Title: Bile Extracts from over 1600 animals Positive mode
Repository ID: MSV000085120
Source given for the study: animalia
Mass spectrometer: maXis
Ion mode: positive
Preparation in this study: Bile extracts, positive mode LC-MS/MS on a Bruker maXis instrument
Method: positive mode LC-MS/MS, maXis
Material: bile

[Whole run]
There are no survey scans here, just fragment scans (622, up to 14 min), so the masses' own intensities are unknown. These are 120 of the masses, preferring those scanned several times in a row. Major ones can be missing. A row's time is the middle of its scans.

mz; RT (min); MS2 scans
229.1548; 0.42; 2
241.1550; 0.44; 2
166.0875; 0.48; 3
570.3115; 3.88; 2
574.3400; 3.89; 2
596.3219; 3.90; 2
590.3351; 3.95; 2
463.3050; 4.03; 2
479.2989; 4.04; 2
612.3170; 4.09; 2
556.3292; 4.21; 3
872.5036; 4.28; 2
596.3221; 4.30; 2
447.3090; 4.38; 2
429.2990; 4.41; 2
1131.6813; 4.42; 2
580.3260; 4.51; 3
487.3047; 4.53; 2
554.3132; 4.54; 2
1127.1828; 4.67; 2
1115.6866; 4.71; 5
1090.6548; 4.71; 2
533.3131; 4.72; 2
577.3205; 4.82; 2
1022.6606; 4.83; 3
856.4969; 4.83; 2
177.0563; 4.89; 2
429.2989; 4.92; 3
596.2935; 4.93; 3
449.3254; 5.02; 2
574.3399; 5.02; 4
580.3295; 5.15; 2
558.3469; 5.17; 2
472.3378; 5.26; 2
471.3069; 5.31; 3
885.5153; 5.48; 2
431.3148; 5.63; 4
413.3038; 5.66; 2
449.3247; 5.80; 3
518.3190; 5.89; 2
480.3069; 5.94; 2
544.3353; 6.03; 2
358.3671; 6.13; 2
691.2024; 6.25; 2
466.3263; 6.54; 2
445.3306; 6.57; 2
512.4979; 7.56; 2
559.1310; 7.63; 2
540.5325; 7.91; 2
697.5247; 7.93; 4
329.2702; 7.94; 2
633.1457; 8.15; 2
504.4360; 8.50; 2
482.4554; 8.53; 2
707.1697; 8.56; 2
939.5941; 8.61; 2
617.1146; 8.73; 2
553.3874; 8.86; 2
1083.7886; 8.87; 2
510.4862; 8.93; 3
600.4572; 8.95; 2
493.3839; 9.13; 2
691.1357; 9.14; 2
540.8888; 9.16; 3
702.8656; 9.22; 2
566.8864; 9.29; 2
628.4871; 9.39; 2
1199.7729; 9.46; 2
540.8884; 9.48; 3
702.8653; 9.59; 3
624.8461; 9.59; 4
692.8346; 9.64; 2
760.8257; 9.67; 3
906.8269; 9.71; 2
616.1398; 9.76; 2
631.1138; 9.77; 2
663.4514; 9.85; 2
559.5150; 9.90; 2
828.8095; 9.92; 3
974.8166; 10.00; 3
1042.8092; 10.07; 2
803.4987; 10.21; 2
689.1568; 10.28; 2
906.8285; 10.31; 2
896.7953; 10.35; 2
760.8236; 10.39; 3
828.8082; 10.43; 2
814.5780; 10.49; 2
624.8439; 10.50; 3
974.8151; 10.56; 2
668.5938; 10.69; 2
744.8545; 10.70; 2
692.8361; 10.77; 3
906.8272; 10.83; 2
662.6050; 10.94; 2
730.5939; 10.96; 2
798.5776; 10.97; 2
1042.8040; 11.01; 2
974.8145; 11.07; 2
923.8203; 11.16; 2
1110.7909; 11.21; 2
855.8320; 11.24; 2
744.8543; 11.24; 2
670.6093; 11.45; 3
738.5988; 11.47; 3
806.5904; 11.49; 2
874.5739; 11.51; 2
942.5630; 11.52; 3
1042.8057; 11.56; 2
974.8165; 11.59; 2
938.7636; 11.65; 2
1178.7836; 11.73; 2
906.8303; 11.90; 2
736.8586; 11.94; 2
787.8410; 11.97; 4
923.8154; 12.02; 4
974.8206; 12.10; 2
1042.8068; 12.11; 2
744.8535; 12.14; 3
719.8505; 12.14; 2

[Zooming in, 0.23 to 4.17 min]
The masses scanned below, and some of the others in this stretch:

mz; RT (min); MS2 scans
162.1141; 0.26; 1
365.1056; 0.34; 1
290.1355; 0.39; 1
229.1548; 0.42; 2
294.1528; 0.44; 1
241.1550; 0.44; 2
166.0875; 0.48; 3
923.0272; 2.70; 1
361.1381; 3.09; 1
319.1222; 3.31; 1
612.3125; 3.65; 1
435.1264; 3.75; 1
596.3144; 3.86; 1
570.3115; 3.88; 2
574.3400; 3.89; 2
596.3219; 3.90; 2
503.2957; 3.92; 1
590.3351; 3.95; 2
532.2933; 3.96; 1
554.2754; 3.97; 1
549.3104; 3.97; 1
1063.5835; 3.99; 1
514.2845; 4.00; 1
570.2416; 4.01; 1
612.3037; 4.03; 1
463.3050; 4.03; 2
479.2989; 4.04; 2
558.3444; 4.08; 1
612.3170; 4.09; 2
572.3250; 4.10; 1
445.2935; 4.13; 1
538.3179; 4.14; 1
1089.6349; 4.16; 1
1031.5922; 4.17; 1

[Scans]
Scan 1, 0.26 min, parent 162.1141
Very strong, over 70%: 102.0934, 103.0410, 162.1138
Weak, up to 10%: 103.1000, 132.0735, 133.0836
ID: Precursor loses C3H9N to 103.0410, C2H4O2 to 102.0934.

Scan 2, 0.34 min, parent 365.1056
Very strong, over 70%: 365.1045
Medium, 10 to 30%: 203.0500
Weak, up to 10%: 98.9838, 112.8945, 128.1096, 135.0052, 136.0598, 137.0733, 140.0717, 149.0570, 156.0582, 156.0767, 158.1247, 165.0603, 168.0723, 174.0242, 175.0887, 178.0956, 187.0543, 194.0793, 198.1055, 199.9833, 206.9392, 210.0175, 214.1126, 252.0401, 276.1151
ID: The ion is C12H22NaO11+. A better scan would help confirm this.

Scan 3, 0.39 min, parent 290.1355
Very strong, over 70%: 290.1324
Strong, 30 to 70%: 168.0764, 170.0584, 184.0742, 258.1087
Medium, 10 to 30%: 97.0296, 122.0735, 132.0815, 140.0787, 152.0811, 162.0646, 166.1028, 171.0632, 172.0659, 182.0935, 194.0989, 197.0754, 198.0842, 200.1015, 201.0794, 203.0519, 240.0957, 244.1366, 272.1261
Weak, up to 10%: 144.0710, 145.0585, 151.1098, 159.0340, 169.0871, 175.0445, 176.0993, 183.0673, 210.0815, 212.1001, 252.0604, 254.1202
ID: Precursor loses H2O to 272.1261, CH4O to 258.1087. Small ions: 132.0815 C9H10N+, 97.0296 C5H5O2+.

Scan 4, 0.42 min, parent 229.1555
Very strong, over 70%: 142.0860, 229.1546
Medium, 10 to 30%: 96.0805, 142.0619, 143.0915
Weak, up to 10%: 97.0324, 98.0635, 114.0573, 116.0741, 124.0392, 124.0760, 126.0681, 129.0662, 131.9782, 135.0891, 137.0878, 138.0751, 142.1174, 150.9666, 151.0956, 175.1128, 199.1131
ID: Tentatively Tmap, CC(C(=O)N1CCCC1C(=O)[O-])[N+](C)(C)C (C11H20N2O3, [M+H]+). A better scan would help confirm this.
Peak formulas, by exact mass: 229.1546: precursor | 142.0860: C7H12NO2+ loss of C4H9NO | 129.0662: C5H9N2O2+ | 124.0760: C7H10NO+ | 124.0392: C6H6NO2+ | 96.0805: C6H10N+
Possible structures for C11H20N2O3 [M+H]+ (probability): Tmap, CC(C(=O)N1CCCC1C(=O)[O-])[N+](C)(C)C 67% | none of these 33%

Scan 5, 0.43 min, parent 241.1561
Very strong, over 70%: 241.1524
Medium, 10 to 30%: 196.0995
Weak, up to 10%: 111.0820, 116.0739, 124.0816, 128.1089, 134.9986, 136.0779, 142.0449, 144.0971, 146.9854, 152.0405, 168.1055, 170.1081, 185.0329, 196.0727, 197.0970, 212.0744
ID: The ion is C12H21N2O3+. A better scan would help confirm this.

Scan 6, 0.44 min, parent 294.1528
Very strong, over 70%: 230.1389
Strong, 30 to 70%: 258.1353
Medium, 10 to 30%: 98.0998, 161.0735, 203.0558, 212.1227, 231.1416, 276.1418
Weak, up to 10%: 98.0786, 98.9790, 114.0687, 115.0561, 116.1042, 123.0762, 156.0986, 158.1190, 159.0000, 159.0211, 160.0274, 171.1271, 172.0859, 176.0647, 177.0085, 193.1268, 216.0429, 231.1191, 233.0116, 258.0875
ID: Ion C12H24NO7+, likely [M+H]+ of C12H23NO7; structure open.
Peak formulas, by exact mass: 276.1418: C12H22NO6+ loss of H2O | 258.1353: C12H20NO5+ loss of 2 H2O | 230.1389: C11H20NO4+ loss of CH2O2 + H2O

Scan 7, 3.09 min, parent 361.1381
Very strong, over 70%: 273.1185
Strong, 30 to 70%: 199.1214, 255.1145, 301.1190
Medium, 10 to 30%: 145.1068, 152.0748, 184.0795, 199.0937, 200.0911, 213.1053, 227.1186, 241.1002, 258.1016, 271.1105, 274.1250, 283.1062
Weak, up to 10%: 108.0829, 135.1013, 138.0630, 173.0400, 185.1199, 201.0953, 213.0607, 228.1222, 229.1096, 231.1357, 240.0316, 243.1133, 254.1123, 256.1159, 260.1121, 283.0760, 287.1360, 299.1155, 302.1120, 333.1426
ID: Ion C18H21N2O6+, likely [M+H]+ of C18H20N2O6; structure open.
Peak formulas, by exact mass: 333.1426: C17H21N2O5+ loss of CO | 301.1190: C16H17N2O4+ loss of C2H4O2 | 283.1062: C16H15N2O3+ loss of C2H6O3 | 255.1145: C15H15N2O2+ | 243.1133: C14H15N2O2+ | 227.1186: C14H15N2O+ | 200.0911: C9H14NO4+ | 199.1214: C13H15N2+ | 184.0795: C5H14NO6+ | 135.1013: C6H15O3+

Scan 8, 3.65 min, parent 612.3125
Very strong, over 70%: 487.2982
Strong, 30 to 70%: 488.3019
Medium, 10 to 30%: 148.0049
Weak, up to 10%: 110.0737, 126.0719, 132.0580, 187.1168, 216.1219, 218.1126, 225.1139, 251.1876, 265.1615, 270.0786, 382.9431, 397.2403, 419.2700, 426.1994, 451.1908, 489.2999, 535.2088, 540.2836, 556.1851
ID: Best ion formula, uncertain: C29H51NNaO9S+. A better scan would help confirm this.
Peak formulas, by exact mass: 487.2982: C27H44NaO6+ | 451.1908: C21H32NaO9+

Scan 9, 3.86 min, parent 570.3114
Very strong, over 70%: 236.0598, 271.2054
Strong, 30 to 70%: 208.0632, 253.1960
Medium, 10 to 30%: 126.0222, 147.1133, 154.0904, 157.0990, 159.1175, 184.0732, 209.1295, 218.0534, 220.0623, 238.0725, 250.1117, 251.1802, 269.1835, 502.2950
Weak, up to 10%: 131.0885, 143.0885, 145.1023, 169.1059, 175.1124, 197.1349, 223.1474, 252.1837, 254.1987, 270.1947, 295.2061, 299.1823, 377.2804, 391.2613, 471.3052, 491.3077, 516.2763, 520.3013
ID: Best ion formula, uncertain: C29H49NO8P+. A better scan would help confirm this.
Peak formulas, by exact mass: 520.3013: C25H47NO8P+ loss of C4H2 | 516.2763: C25H43NO8P+ loss of C4H6 | 502.2950: C25H45NO7P+ loss of C4H4O | 471.3052: C29H43O5+ | 299.1823: C16H27O5+ | 295.2061: C21H27O+ | 271.2054: C19H27O+ | 253.1960: C19H25+ | 251.1802: C19H23+ | 238.0725: C11H12NO5+ | 209.1295: C9H22O3P+ | 184.0732: C5H15NO4P+ | 175.1124: C12H15O+ | 159.1175: C12H15+ | 145.1023: C11H13+

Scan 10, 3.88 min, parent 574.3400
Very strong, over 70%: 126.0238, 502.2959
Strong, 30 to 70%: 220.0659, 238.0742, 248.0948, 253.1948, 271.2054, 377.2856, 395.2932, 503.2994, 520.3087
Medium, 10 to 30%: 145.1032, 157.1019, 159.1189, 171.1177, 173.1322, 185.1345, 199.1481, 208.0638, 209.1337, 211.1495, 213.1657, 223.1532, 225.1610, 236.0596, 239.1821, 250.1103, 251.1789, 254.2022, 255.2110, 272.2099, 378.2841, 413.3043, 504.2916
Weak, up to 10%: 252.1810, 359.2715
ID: Likely CC(CCC(O)C(C)C(=O)NCCS(=O)(=O)O)C1CCC2C3C(O)CC4CC(O)CCC4(C)C3CC(O)C12C or a close isomer (C29H51NO8S, [M+H]+). Class: Steroids and steroid derivatives.
Peak formulas, by exact mass: 520.3087: C29H46NO5S+ loss of 3 H2O | 502.2959: C29H44NO4S+ | 395.2932: C27H39O2+ | 359.2715: C27H35+ | 271.2054: C19H27O+ | 255.2110: C19H27+ | 253.1948: C19H25+ | 251.1789: C19H23+ | 250.1103: C10H20NO4S+ | 248.0948: C10H18NO4S+ | 239.1821: C15H27S+ | 238.0742: C8H16NO5S+ | 236.0596: C8H14NO5S+ | 213.1657: C13H25S+ | 208.0638: C7H14NO4S+ | 199.1481: C15H19+ | 185.1345: C11H21S+ | 173.1322: C13H17+ | 171.1177: C13H15+ | 159.1189: C9H19S+ | 157.1019: C12H13+ | 145.1032: C8H17S+

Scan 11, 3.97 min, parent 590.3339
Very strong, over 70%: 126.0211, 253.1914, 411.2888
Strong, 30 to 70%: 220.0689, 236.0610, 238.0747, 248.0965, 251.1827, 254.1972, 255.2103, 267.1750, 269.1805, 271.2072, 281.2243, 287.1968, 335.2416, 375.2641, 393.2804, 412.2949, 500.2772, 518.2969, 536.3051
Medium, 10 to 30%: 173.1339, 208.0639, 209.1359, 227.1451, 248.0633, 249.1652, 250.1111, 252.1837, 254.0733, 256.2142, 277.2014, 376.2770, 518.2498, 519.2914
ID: Ion C29H52NO9S+, likely [M+H]+ of C29H51NO9S; structure open. Class: Steroids and steroid derivatives.
Peak formulas, by exact mass: 536.3051: C29H46NO6S+ loss of 3 H2O | 518.2969: C29H44NO5S+ | 375.2641: C27H35O+ | 281.2243: C21H29+ | 277.2014: C14H29O5+ | 255.2103: C19H27+ | 250.1111: C10H20NO4S+ | 248.0965: C10H18NO4S+ | 238.0747: C8H16NO5S+ | 227.1451: C13H23OS+ | 209.1359: C13H21S+ | 208.0639: C7H14NO4S+ | 126.0211: C2H8NO3S+

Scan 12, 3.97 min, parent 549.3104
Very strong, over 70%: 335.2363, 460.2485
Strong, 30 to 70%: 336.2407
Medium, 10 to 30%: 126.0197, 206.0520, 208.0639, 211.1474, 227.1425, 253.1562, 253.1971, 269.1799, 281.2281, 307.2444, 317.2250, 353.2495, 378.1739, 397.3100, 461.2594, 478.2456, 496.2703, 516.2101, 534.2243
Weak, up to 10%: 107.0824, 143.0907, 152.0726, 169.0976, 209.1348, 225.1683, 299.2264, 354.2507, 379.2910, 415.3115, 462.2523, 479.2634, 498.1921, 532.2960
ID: Best ion formula, uncertain: C27H49O9S+. Another ion of the same compound would help confirm this.
Peak formulas, by exact mass: 479.2634: C23H43O8S+ loss of C4H6O | 461.2594: C23H41O7S+ loss of C4H8O2 | 397.3100: C24H45O2S+ | 335.2363: C24H31O+ | 253.1562: C18H21O+ | 227.1425: C16H19O+ | 225.1683: C14H25S+ | 211.1474: C16H19+ | 209.1348: C13H21S+

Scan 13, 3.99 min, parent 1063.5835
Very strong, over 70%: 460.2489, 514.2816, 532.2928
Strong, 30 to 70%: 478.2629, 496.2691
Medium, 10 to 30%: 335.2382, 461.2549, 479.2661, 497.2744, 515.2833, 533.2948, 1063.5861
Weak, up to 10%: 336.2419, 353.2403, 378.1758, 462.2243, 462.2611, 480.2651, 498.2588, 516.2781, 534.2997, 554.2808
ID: The ion is C52H91N2O16S2+. Class: Steroids and steroid derivatives.

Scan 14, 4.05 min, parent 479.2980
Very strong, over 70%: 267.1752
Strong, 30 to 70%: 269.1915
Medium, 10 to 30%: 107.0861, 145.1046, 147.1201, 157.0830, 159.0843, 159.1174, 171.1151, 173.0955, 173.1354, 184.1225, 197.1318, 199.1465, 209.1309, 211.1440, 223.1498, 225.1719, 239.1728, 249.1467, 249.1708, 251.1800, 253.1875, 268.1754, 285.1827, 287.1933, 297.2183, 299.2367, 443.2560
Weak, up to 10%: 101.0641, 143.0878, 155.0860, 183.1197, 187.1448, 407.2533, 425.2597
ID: Best ion formula, uncertain: C27H43O7+. Much of the strong signal is not assigned to this ion.

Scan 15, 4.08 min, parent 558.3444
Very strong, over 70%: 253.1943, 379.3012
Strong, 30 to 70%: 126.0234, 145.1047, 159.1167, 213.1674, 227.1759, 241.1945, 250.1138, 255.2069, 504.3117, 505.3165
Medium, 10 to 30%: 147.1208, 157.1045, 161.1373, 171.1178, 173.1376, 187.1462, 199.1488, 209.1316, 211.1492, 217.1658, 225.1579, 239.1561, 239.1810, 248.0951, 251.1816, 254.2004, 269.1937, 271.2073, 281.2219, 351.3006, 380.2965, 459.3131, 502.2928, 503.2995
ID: Tentatively CC(CCCC(C)C1CCC2C3C(O)CC4CC(O)CCC4(C)C3CC(O)C12C)C(=O)NCCS(=O)(=O)O or a related isomer (C29H51NO7S, [M+H]+). Class: Steroids and steroid derivatives.
Peak formulas, by exact mass: 504.3117: C29H46NO4S+ loss of 3 H2O | 503.2995: C26H47O7S+ loss of C3H5N | 351.3006: C26H39+ | 269.1937: C16H29OS+ | 253.1943: C19H25+ | 251.1816: C16H27S+ | 248.0951: C10H18NO4S+ | 241.1945: C18H25+ | 213.1674: C13H25S+ | 209.1316: C16H17+ | 199.1488: C15H19+ | 187.1462: C14H19+ | 171.1178: C13H15+ | 159.1167: C12H15+ | 157.1045: C9H17S+ | 147.1208: C8H19S+ | 145.1047: C8H17S+
Possible structures for C29H51NO7S [M+H]+ (probability): CC(CCCC(C)C1CCC2C3C(O)CC4CC(O)CCC4(C)C3CC(O)C12C)C(=O)NCCS(=O)(=O)O 44% | none of these 56%

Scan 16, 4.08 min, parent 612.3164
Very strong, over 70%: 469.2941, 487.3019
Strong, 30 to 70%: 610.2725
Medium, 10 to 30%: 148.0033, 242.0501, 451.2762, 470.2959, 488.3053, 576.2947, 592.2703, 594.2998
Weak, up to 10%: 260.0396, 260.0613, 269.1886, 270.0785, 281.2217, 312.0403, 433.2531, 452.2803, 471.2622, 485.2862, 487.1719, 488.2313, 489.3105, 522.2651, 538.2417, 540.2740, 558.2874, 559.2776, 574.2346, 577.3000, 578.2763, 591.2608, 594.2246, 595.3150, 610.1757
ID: Ion C29H51NNaO9S+, likely [M+Na]+ of C29H51NO9S; structure open. Class: Steroids and steroid derivatives.

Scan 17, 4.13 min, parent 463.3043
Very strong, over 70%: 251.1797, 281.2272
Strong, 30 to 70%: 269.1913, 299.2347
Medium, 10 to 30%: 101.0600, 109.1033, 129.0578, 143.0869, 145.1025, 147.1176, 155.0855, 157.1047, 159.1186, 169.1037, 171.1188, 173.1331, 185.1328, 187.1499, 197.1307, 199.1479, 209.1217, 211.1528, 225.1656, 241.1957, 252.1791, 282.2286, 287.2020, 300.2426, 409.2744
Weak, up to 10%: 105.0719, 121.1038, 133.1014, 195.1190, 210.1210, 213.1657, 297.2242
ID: Best ion formula, uncertain: C27H43O6+.
Peak formulas, by exact mass: 409.2744: C27H37O3+ loss of 3 H2O | 299.2347: C21H31O+ | 287.2020: C19H27O2+ | 281.2272: C21H29+ | 269.1913: C19H25O+ | 251.1797: C19H23+ | 241.1957: C18H25+ | 225.1656: C17H21+ | 199.1479: C15H19+ | 197.1307: C15H17+ | 185.1328: C14H17+ | 173.1331: C13H17+ | 155.0855: C12H11+ | 147.1176: C11H15+ | 133.1014: C10H13+ | 101.0600: C5H9O2+

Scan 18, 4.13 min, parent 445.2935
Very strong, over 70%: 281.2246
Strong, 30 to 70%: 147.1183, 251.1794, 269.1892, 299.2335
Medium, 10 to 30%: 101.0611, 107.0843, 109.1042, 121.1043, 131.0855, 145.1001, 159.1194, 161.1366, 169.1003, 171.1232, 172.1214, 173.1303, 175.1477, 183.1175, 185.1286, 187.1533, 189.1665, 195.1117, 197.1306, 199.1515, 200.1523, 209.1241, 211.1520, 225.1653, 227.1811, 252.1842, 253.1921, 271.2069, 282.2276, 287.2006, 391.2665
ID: Best ion formula, uncertain: C27H41O5+. Another ion of the same compound would help confirm this.

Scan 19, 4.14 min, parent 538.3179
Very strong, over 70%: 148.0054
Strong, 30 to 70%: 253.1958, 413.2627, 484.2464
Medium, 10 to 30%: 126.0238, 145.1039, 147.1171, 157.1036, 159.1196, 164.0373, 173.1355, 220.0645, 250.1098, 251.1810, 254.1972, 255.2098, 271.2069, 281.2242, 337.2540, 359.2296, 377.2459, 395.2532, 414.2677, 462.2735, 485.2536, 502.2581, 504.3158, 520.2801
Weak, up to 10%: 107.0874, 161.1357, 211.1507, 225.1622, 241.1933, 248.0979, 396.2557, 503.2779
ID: Best ion formula, uncertain: C29H48NO6S+. Class: Steroids and steroid derivatives. A better scan would help confirm this.
Peak formulas, by exact mass: 503.2779: C29H43O5S+ loss of H2O + NH3 | 377.2459: C26H33O2+ | 281.2242: C21H29+ | 255.2098: C19H27+ | 250.1098: C10H20NO4S+ | 241.1933: C18H25+ | 225.1622: C17H21+ | 220.0645: C8H14NO4S+ | 211.1507: C13H23S+ | 173.1355: C10H21S+ | 164.0373: C5H10NO3S+ | 161.1357: C9H21S+ | 159.1196: C9H19S+ | 157.1036: C9H17S+ | 148.0054: C4H6NO3S+ | 147.1171: C11H15+ | 145.1039: C8H17S+

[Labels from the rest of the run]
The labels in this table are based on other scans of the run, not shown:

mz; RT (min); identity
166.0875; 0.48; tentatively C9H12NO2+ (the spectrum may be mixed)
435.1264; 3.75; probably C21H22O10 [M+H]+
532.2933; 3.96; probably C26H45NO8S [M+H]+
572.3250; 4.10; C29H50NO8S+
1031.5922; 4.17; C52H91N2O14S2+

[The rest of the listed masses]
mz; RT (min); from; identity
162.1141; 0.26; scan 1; unknown
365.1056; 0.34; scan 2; probably C12H22NaO11+
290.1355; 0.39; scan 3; unknown
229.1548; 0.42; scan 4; tentatively Tmap, C11H20N2O3 [M+H]+
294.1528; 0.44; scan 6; probably C12H23NO7 [M+H]+
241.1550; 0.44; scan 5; probably C12H21N2O3+
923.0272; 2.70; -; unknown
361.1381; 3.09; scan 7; probably C18H20N2O6 [M+H]+
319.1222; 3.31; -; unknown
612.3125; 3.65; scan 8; tentatively C29H51NNaO9S+
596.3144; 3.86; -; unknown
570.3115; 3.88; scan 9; tentatively C29H49NO8P+
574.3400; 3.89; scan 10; likely CC(CCC(O)C(C)C(=O)NCCS(=O)(=O)O)C1CCC2C3C(O)CC4CC(O)CCC4(C)C3CC(O)C12C or an isomer, C29H51NO8S [M+H]+
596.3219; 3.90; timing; probably [M+Na]+ of the molecule that gives 574.3400 (C29H51NO8S)
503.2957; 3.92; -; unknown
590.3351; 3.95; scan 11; probably C29H51NO9S [M+H]+
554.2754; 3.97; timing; probably [M+Na]+ of the molecule that gives 532.2933 (C26H45NO8S)
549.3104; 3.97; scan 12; tentatively C27H49O9S+
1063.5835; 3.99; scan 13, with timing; probably [2M+H]+ of the molecule that gives 532.2933 (C26H45NO8S)
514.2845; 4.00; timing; probably [M+H-H2O]+ of the molecule that gives 532.2933 (C26H45NO8S)
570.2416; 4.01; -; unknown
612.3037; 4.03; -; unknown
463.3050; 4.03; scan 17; tentatively C27H43O6+
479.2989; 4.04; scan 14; tentatively C27H43O7+ (the spectrum may be mixed)
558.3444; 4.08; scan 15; tentatively CC(CCCC(C)C1CCC2C3C(O)CC4CC(O)CCC4(C)C3CC(O)C12C)C(=O)NCCS(=O)(=O)O or an isomer, C29H51NO7S [M+H]+
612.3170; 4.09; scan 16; probably C29H51NO9S [M+Na]+
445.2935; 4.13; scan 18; tentatively C27H41O5+
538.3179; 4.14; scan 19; tentatively C29H48NO6S+
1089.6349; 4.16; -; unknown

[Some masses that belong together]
- At 3.89 min, 2 masses probably come from one molecule, likely CC(CCC(O)C(C)C(=O)NCCS(=O)(=O)O)C1CCC2C3C(O)CC4CC(O)CCC4(C)C3CC(O)C12C or an isomer (C29H51NO8S): 574.3400 [M+H]+ and 596.3219 [M+Na]+.
- At 3.96 min, 4 masses probably come from one molecule, C26H45NO8S: 532.2933 [M+H]+, 554.2754 [M+Na]+, 514.2845 [M+H-H2O]+ and 1063.5835 [2M+H]+.